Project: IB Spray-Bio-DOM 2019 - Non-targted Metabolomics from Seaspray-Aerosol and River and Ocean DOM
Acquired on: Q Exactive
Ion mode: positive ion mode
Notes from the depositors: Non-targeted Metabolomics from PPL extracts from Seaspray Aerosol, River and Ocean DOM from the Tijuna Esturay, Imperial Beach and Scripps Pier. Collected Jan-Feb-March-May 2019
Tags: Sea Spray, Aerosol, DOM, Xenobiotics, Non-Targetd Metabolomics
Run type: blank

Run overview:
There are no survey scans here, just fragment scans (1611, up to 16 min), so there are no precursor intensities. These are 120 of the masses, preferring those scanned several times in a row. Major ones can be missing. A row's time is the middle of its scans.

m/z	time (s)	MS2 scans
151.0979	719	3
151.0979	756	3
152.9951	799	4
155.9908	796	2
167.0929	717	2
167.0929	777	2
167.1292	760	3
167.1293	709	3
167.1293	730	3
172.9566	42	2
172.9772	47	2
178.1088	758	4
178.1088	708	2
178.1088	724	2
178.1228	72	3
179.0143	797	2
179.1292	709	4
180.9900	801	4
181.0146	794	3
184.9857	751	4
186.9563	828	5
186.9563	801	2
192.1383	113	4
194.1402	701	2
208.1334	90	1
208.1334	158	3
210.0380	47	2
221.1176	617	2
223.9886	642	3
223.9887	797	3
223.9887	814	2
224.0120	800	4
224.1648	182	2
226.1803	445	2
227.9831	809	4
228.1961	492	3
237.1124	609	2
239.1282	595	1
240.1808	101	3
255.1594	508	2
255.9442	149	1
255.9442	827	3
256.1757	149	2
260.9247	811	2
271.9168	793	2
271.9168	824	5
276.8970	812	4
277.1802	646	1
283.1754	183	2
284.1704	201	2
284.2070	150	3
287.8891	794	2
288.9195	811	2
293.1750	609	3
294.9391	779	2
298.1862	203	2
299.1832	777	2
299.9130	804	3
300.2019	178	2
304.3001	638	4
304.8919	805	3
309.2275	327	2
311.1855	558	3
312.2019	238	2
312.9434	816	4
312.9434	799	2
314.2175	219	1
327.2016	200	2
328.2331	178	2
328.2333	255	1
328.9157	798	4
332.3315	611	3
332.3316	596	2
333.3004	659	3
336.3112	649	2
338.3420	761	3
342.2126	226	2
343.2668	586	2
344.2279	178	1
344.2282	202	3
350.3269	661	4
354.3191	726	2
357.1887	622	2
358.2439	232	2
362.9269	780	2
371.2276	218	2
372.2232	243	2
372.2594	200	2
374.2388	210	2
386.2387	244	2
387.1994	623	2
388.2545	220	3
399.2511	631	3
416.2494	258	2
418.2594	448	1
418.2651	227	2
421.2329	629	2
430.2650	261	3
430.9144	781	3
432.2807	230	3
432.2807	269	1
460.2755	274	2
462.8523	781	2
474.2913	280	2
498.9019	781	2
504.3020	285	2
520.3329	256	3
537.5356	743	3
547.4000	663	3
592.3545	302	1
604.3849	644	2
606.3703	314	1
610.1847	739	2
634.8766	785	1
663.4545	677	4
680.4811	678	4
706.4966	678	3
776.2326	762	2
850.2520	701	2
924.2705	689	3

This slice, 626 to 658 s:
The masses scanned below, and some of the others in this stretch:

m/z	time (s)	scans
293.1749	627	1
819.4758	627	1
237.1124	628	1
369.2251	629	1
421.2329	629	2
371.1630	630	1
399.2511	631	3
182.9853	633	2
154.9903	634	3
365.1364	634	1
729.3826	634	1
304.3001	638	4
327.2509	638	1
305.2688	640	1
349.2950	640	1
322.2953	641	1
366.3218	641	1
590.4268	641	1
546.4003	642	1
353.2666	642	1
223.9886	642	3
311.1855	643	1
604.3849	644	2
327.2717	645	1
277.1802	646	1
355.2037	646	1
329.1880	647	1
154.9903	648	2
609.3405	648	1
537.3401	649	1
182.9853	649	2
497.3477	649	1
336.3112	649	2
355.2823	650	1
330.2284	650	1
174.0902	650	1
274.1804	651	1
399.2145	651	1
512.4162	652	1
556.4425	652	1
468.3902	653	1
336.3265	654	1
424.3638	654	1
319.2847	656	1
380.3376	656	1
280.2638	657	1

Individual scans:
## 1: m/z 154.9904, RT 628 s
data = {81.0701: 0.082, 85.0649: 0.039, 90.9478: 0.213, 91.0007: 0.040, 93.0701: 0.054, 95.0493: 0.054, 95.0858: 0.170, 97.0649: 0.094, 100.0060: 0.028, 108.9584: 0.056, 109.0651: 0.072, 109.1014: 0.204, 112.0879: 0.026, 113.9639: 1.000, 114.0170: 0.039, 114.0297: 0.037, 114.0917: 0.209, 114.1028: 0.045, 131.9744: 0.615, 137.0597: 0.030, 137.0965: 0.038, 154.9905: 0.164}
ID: Reads as iron adduct ion (FeC4H7N2O+).

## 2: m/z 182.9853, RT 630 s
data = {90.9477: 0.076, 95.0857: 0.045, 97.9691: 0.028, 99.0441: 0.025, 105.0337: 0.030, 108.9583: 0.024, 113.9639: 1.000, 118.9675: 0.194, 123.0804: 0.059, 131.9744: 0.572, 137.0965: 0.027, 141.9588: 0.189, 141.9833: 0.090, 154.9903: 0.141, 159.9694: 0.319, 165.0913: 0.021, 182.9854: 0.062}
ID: Likely inorganic or metal-containing ion. A better scan would help confirm this.

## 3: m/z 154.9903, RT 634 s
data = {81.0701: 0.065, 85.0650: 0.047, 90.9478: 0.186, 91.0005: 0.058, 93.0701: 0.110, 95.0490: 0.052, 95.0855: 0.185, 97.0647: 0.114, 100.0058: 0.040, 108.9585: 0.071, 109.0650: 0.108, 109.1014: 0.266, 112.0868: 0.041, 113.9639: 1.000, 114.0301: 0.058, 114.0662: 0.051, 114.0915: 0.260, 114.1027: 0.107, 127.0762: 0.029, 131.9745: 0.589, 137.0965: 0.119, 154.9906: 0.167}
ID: Reads as iron adduct ion (FeC4H7N2O+).

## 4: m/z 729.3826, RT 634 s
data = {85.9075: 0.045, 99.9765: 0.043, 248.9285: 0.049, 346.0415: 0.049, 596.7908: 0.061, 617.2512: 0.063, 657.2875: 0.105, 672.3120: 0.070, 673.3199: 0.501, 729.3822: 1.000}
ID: Ion formula probably C38H58NaO12+.
Annotated peaks:
- m/z 657.2875 C33H46NaO12+ (C5H12 lost)
- m/z 672.3120 C34H49NaO12+•
- m/z 673.3199 C34H50NaO12+ (C4H8 lost)
- m/z 729.3822 C38H58NaO12+ (precursor)

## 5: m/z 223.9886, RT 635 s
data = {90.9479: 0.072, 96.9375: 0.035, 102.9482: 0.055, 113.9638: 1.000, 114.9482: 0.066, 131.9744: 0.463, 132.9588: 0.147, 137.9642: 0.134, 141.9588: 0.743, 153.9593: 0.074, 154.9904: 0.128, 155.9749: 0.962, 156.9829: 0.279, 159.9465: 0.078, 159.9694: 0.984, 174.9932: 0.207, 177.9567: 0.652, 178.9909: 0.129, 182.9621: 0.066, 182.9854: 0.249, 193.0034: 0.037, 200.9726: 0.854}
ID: Likely inorganic or metal-containing ion.

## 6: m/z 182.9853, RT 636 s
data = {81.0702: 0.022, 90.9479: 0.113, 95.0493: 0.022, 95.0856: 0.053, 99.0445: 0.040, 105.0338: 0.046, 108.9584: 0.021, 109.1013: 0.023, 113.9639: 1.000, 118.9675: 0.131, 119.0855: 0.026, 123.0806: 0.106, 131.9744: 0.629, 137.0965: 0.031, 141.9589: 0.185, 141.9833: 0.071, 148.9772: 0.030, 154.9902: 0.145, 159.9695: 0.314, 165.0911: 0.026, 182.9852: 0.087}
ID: Likely inorganic or metal-containing ion. A better scan would help confirm this.

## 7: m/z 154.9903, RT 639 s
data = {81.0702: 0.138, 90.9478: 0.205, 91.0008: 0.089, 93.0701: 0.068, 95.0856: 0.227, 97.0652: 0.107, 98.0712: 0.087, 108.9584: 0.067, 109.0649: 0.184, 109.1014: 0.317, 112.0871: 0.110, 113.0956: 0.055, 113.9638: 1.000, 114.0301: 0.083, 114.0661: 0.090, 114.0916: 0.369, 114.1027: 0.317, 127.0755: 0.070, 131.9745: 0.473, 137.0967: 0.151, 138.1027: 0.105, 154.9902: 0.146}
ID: Reads as iron adduct ion (FeC4H7N2O+). A better scan would help confirm this.

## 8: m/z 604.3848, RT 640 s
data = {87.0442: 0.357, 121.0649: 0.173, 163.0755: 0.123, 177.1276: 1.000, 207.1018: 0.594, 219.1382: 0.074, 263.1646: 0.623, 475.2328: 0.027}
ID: Likely Cc1cc(CCC(=O)OCCOCCOCCOC(=O)CCc2cc(C)c(O)c(C(C)(C)C)c2)cc(C(C)(C)C)c1O (C34H50O8, [M+NH4]+).
Annotated peaks:
- m/z 87.0442 C4H7O2+
- m/z 121.0649 C8H9O+
- m/z 163.0755 C10H11O2+
- m/z 177.1276 C12H17O+ (*Cc1cc(C)c(O)c(C(C)(C)C)c1)
- m/z 207.1018 C12H15O3+
- m/z 219.1382 C14H19O2+ (*C(=O)CCc1cc(C)c(O)c(C(C)(C)C)c1)
- m/z 263.1646 C16H23O3+ (*CCOC(=O)CCc1cc(C)c(O)c(C(C)(C)C)c1)
Chance of each structure for C34H50O8 [M+NH4]+:
- Cc1cc(CCC(=O)OCCOCCOCCOC(=O)CCc2cc(C)c(O)c(C(C)(C)C)c2)cc(C(C)(C)C)c1O: 85%
- not listed: 15%

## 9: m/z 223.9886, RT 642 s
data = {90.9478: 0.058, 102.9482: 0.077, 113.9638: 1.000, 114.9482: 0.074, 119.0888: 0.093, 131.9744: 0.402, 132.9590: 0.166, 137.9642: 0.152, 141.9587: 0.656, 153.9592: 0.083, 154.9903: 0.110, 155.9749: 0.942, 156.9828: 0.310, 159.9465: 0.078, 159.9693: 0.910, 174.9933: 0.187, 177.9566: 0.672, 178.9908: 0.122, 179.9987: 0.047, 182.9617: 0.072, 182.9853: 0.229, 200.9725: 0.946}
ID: Likely inorganic or metal-containing ion.

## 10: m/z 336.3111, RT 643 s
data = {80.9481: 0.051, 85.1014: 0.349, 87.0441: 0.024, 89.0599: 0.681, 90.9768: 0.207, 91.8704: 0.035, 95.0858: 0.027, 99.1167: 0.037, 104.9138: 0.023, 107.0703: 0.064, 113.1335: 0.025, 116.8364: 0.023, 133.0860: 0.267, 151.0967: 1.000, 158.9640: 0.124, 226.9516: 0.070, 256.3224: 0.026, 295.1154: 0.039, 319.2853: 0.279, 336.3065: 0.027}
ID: Likely Triethylene Glycol Monododecyl Ether, CCCCCCCCCCCCOCCOCCOCCO or a close isomer (C18H38O4, [M+NH4]+).
Annotated peaks:
- m/z 85.1014 C6H13+
- m/z 107.0703 C4H11O3+
- m/z 151.0967 C6H15O4+
- m/z 319.2853 C18H39O4+ (NH3 lost)

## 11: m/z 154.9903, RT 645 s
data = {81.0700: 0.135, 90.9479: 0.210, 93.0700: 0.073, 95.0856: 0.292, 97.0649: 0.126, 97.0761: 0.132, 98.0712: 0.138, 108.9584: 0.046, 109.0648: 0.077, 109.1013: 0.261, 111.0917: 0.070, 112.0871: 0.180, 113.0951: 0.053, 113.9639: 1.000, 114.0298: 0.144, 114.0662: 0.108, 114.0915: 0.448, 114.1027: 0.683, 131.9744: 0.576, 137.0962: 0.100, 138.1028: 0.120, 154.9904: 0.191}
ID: Reads as iron adduct ion (FeC4H7N2O+). A better scan would help confirm this.

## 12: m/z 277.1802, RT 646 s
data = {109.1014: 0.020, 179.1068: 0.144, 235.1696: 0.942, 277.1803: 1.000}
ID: Ion C17H25O3+, likely [M+H]+ of C17H24O3; structure open.
Annotated peaks:
- m/z 179.1068 C11H15O2+ (C6H10O lost)
- m/z 235.1696 C15H23O2+ (C2H2O lost)
- m/z 277.1803 C17H25O3+ (precursor)
Chance of each structure for C17H24O3 [M+H]+:
- (3,6-ditert-butyl-2-formylphenyl) acetate, CC(=O)Oc1c(C(C)(C)C)ccc(C(C)(C)C)c1C=O: 9%
- (2,6-ditert-butyl-4-formylphenyl) acetate, CC(=O)Oc1c(C(C)(C)C)cc(C=O)cc1C(C)(C)C: 4%
- CC(=O)OC=C1C=C(C(C)(C)C)C(=O)C(C(C)(C)C)=C1: 3%
- not listed: 84%

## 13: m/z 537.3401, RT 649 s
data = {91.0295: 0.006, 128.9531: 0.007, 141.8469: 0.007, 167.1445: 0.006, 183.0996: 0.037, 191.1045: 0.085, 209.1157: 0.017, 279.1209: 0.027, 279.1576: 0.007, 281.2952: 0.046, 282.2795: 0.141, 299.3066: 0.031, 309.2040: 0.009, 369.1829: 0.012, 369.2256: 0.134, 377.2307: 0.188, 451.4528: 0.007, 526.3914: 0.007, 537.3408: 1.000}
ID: Ion C28H50NaO8+, likely [M+Na]+ of C28H50O8; structure open.
Annotated peaks:
- m/z 183.0996 C8H16NaO3+
- m/z 191.1045 C10H16NaO2+
- m/z 209.1157 C10H18NaO3+
- m/z 279.1209 C13H20NaO5+
- m/z 309.2040 C16H30NaO4+
- m/z 369.2256 C18H34NaO6+
- m/z 377.2307 C20H34NaO5+
- m/z 537.3408 C28H50NaO8+ (precursor)

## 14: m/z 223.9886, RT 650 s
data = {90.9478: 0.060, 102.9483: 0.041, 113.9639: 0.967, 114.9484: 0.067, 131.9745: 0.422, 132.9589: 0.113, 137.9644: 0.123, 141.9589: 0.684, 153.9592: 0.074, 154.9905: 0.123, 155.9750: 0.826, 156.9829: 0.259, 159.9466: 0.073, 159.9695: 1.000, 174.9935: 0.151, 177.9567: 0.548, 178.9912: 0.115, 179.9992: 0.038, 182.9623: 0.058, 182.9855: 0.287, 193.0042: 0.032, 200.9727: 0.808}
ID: Likely inorganic or metal-containing ion.

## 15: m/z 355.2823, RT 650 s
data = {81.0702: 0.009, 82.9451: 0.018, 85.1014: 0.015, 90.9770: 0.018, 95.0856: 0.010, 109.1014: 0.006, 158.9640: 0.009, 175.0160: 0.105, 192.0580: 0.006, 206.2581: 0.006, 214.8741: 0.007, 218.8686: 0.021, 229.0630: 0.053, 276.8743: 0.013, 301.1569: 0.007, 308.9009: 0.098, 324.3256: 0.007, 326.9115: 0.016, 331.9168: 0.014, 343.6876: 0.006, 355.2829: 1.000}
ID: Ion formula C19H40NaO4+; adduct and structure open. Another ion of the same compound would help confirm this.

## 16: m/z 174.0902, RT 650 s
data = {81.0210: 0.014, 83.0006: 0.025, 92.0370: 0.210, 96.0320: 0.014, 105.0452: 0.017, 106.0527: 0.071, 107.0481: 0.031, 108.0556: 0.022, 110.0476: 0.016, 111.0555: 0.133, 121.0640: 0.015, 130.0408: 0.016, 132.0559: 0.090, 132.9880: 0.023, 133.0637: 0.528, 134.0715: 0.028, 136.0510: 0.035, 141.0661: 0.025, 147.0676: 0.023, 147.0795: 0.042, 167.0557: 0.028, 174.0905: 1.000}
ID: Small ions: 134.0715 C7H8N3+, 132.0559 C7H6N3+.

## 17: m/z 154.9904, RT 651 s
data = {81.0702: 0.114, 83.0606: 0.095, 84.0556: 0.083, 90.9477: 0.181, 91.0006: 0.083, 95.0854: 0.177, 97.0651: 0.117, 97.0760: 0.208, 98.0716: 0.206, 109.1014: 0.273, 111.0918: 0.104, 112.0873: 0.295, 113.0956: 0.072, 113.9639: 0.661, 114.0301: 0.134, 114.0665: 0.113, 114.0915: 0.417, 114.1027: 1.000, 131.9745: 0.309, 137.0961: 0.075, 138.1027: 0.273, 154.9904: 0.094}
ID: No confident match or formula.

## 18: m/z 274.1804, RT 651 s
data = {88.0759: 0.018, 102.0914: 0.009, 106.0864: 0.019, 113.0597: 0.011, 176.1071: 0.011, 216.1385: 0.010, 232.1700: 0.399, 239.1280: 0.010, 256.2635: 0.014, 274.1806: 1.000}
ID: Ion formula C17H24NO2+; adduct and structure open.
Annotated peaks:
- m/z 88.0759 C4H10NO+
- m/z 106.0864 C4H12NO2+
- m/z 232.1700 C15H22NO+ (C2H2O lost)
- m/z 274.1806 C17H24NO2+ (precursor)

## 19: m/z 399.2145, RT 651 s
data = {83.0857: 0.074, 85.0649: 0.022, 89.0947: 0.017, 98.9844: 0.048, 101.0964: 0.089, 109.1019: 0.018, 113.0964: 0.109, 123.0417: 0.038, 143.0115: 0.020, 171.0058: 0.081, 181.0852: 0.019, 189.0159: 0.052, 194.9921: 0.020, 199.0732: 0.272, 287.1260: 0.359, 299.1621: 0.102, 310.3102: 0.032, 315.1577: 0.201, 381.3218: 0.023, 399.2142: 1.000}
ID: Ion formula probably C22H32NaO5+. Another ion of the same compound would help confirm this.
Annotated peaks:
- m/z 83.0857 C6H11+
- m/z 85.0649 C5H9O+
- m/z 101.0964 C6H13O+
- m/z 109.1019 C8H13+
- m/z 113.0964 C7H13O+
- m/z 123.0417 C5H8NaO2+
- m/z 143.0115 C7H4NaO2+
- m/z 181.0852 C10H13O3+
- m/z 189.0159 C8H6NaO4+
- m/z 199.0732 C11H12NaO2+
- m/z 287.1260 C15H20NaO4+
- m/z 299.1621 C17H24NaO3+
- m/z 315.1577 C17H24NaO4+ (C5H8O lost)
- m/z 399.2142 C22H32NaO5+ (precursor)

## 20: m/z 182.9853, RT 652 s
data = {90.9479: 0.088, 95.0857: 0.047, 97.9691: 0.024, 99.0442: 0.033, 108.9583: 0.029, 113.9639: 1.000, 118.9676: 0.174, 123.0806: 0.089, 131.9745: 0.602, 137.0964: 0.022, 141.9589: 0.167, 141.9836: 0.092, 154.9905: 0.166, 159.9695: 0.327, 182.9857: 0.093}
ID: Likely inorganic or metal-containing ion. A better scan would help confirm this.

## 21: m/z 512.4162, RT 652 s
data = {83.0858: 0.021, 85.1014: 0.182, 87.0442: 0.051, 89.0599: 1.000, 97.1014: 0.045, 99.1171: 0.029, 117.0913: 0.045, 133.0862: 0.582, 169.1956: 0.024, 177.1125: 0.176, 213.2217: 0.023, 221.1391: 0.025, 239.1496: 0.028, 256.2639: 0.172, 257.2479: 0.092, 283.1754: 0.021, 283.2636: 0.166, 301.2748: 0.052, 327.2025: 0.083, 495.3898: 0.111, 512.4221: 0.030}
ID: [M+NH4]+ of C26H54O8; a weak lead is Dodecylheptaglycol, CCCCCCCCCCCCOCCOCCOCCOCCOCCOCCOCCO or something close to it.
Annotated peaks:
- m/z 85.1014 C6H13+
- m/z 87.0442 C4H7O2+
- m/z 89.0599 C4H9O2+
- m/z 97.1014 C7H13+
- m/z 117.0913 C6H13O2+
- m/z 133.0862 C6H13O3+
- m/z 177.1125 C8H17O4+
- m/z 256.2639 C16H34NO+
- m/z 257.2479 C16H33O2+
- m/z 327.2025 C14H31O8+
- m/z 495.3898 C26H55O8+ (NH3 lost)
- m/z 512.4221 C26H58NO8+ (precursor)

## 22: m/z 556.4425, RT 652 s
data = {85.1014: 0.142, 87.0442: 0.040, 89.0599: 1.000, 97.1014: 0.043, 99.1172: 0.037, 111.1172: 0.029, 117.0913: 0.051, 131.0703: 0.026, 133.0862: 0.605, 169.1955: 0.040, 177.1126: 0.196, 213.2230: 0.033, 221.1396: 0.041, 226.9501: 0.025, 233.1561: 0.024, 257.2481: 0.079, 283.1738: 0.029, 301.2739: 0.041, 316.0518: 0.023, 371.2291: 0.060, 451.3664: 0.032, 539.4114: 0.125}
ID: [M+NH4]+ of C28H58O9; a weak lead is Octaethylene glycol monododecyl ether, CCCCCCCCCCCCOCCOCCOCCOCCOCCOCCOCCOCCO or something close to it.
Annotated peaks:
- m/z 85.1014 C6H13+
- m/z 89.0599 C4H9O2+
- m/z 97.1014 C7H13+
- m/z 117.0913 C6H13O2+
- m/z 133.0862 C6H13O3+
- m/z 177.1126 C8H17O4+
- m/z 221.1396 C10H21O5+
- m/z 257.2481 C16H33O2+
- m/z 301.2739 C18H37O3+
- m/z 371.2291 C16H35O9+

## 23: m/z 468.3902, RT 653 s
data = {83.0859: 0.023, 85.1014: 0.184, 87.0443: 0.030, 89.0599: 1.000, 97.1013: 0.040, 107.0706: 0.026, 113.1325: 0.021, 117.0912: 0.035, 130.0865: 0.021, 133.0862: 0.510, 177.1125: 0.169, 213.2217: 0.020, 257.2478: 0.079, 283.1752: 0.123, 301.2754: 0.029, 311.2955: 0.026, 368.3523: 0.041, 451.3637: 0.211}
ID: Ion C24H54NO7+, likely [M+NH4]+ of C24H50O7; structure open.
Annotated peaks:
- m/z 85.1014 C6H13+
- m/z 257.2478 C16H33O2+
- m/z 283.1752 C12H27O7+
- m/z 368.3523 C23H46NO2+
- m/z 451.3637 C24H51O7+ (NH3 lost)
Chance of each structure for C24H50O7 [M+NH4]+:
- Hexaethylene glycol monododecyl ether, CCCCCCCCCCCCOCCOCCOCCOCCOCCOCCO: 38%
- CCCCCCCCCCC(C)OCCOCCOCCOCCOCCOCCO (in silico): 5%
- not listed: 57%

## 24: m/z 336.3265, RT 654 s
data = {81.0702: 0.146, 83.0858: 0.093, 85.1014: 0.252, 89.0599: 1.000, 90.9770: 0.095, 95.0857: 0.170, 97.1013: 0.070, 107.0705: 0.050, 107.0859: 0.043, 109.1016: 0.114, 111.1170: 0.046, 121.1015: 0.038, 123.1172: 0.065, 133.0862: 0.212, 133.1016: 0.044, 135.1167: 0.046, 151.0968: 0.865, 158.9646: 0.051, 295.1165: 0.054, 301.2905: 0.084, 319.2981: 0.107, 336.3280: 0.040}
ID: Ion formula probably C22H42NO+. A better scan would help confirm this. Some main peaks are unassigned, so the spectrum may be mixed.

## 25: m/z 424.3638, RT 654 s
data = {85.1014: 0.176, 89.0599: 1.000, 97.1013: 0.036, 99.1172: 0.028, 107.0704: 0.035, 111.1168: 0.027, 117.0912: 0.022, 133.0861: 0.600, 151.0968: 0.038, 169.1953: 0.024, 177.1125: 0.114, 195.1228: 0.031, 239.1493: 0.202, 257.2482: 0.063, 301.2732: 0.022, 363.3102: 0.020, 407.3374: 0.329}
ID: Likely Laureth-5, CCCCCCCCCCCCOCCOCCOCCOCCOCCO or a close isomer (C22H46O6, [M+NH4]+). Class: Organooxygen compounds.
Annotated peaks:
- m/z 85.1014 C6H13+
- m/z 239.1493 C10H23O6+
- m/z 407.3374 C22H47O6+ (NH3 lost)

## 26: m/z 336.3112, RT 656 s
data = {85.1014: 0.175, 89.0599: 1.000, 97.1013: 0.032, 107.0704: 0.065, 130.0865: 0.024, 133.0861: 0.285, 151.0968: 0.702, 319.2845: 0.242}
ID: Likely Triethylene Glycol Monododecyl Ether, CCCCCCCCCCCCOCCOCCOCCO or a close isomer (C18H38O4, [M+NH4]+).
Annotated peaks:
- m/z 85.1014 C6H13+
- m/z 107.0704 C4H11O3+
- m/z 151.0968 C6H15O4+
- m/z 319.2845 C18H39O4+ (NH3 lost)

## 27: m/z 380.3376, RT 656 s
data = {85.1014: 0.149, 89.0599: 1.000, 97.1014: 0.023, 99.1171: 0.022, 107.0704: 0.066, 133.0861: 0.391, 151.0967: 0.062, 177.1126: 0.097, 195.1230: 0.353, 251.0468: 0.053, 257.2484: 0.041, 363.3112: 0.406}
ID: Likely 3,6,9,12-Tetraoxatetracosan-1-ol, CCCCCCCCCCCCOCCOCCOCCOCCO or a close isomer (C20H42O5, [M+NH4]+).
Annotated peaks:
- m/z 85.1014 C6H13+
- m/z 107.0704 C4H11O3+
- m/z 151.0967 C6H15O4+
- m/z 195.1230 C8H19O5+
- m/z 363.3112 C20H43O5+ (NH3 lost)

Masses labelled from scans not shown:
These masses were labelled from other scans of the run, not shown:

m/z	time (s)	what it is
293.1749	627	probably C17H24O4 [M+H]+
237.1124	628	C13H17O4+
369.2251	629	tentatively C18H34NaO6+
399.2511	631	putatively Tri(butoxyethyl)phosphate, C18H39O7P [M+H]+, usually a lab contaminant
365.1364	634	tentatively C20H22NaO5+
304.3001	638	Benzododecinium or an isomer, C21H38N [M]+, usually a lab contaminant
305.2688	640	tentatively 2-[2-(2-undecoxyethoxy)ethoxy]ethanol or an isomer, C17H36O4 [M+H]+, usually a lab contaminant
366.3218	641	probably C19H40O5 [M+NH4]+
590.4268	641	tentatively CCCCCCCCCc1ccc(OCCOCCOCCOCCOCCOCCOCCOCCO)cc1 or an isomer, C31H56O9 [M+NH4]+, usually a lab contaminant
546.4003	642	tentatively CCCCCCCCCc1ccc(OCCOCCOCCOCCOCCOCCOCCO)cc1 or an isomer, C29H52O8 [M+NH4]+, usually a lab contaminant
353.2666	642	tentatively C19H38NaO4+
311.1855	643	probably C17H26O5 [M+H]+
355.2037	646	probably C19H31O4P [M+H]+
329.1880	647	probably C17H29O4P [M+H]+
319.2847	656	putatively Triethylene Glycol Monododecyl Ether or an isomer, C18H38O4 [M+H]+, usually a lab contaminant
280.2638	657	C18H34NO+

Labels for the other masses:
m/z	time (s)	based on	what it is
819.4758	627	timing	probably [2M+Na]+ of the molecule that gives 399.2511 (putatively Tri(butoxyethyl)phosphate), usually a lab contaminant
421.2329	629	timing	probably [M+Na]+ of the molecule that gives 399.2511 (putatively Tri(butoxyethyl)phosphate), usually a lab contaminant
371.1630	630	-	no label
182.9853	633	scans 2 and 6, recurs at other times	probably an inorganic or metal-containing ion (perhaps background, or a peak's tail)
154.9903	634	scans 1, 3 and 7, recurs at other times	probably an iron adduct ion (perhaps background, or a peak's tail)
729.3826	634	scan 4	tentatively C38H58NaO12+
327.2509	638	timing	probably [M+Na]+ of the molecule that gives 305.2688 (tentatively 2-[2-(2-undecoxyethoxy)ethoxy]ethanol or an isomer), usually a lab contaminant
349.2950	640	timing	probably [M+H]+ of the molecule that gives 366.3218 (C19H40O5)
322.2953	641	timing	probably [M+NH4]+ of the molecule that gives 305.2688 (tentatively 2-[2-(2-undecoxyethoxy)ethoxy]ethanol or an isomer), usually a lab contaminant
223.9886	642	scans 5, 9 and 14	probably an inorganic or metal-containing ion
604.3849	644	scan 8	likely Cc1cc(CCC(=O)OCCOCCOCCOC(=O)CCc2cc(C)c(O)c(C(C)(C)C)c2)cc(C(C)(C)C)c1O, C34H50O8 [M+NH4]+, usually a lab contaminant
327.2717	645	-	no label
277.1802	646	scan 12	probably C17H24O3 [M+H]+
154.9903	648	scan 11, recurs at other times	probably an iron adduct ion (perhaps background, or a peak's tail)
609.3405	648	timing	probably [M+Na]+ of the molecule that gives 604.3849 (C34H50O8), usually a lab contaminant
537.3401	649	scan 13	probably C28H50O8 [M+Na]+
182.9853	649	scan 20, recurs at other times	probably an inorganic or metal-containing ion (perhaps background, or a peak's tail)
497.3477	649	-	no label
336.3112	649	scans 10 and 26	likely Triethylene Glycol Monododecyl Ether or an isomer, C18H38O4 [M+NH4]+, usually a lab contaminant
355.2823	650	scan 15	probably C19H40NaO4+
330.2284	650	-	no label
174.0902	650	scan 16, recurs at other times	no label (perhaps background, or a peak's tail)
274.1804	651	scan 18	C17H24NO2+
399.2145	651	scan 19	tentatively C22H32NaO5+
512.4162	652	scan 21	tentatively Dodecylheptaglycol or an isomer, C26H54O8 [M+NH4]+, usually a lab contaminant
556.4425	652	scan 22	tentatively Octaethylene glycol monododecyl ether or an isomer, C28H58O9 [M+NH4]+, usually a lab contaminant
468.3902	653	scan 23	probably C24H50O7 [M+NH4]+, in a PEG-type series, so probably a contaminant
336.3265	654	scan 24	tentatively C22H42NO+ (the spectrum may be mixed)
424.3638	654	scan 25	likely Laureth-5 or an isomer, C22H46O6 [M+NH4]+, usually a lab contaminant
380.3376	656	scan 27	likely 3,6,9,12-Tetraoxatetracosan-1-ol or an isomer, C20H42O5 [M+NH4]+, usually a lab contaminant

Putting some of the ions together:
- At 631 s, 3 masses probably come from one molecule, putatively Tri(butoxyethyl)phosphate (C18H39O7P), usually a lab contaminant: 399.2511 [M+H]+, 421.2329 [M+Na]+ and 819.4758 [2M+Na]+.
- At 640 s, 3 masses probably come from one molecule, tentatively 2-[2-(2-undecoxyethoxy)ethoxy]ethanol or an isomer (C17H36O4), usually a lab contaminant: 305.2688 [M+H]+, 327.2509 [M+Na]+ and 322.2953 [M+NH4]+.
- At 641 s, 2 masses probably come from one molecule, C19H40O5: 366.3218 [M+NH4]+ and 349.2950 [M+H]+.
- At 644 s, 2 masses probably come from one molecule, likely Cc1cc(CCC(=O)OCCOCCOCCOC(=O)CCc2cc(C)c(O)c(C(C)(C)C)c2)cc(C(C)(C)C)c1O (C34H50O8), usually a lab contaminant: 604.3849 [M+NH4]+ and 609.3405 [M+Na]+.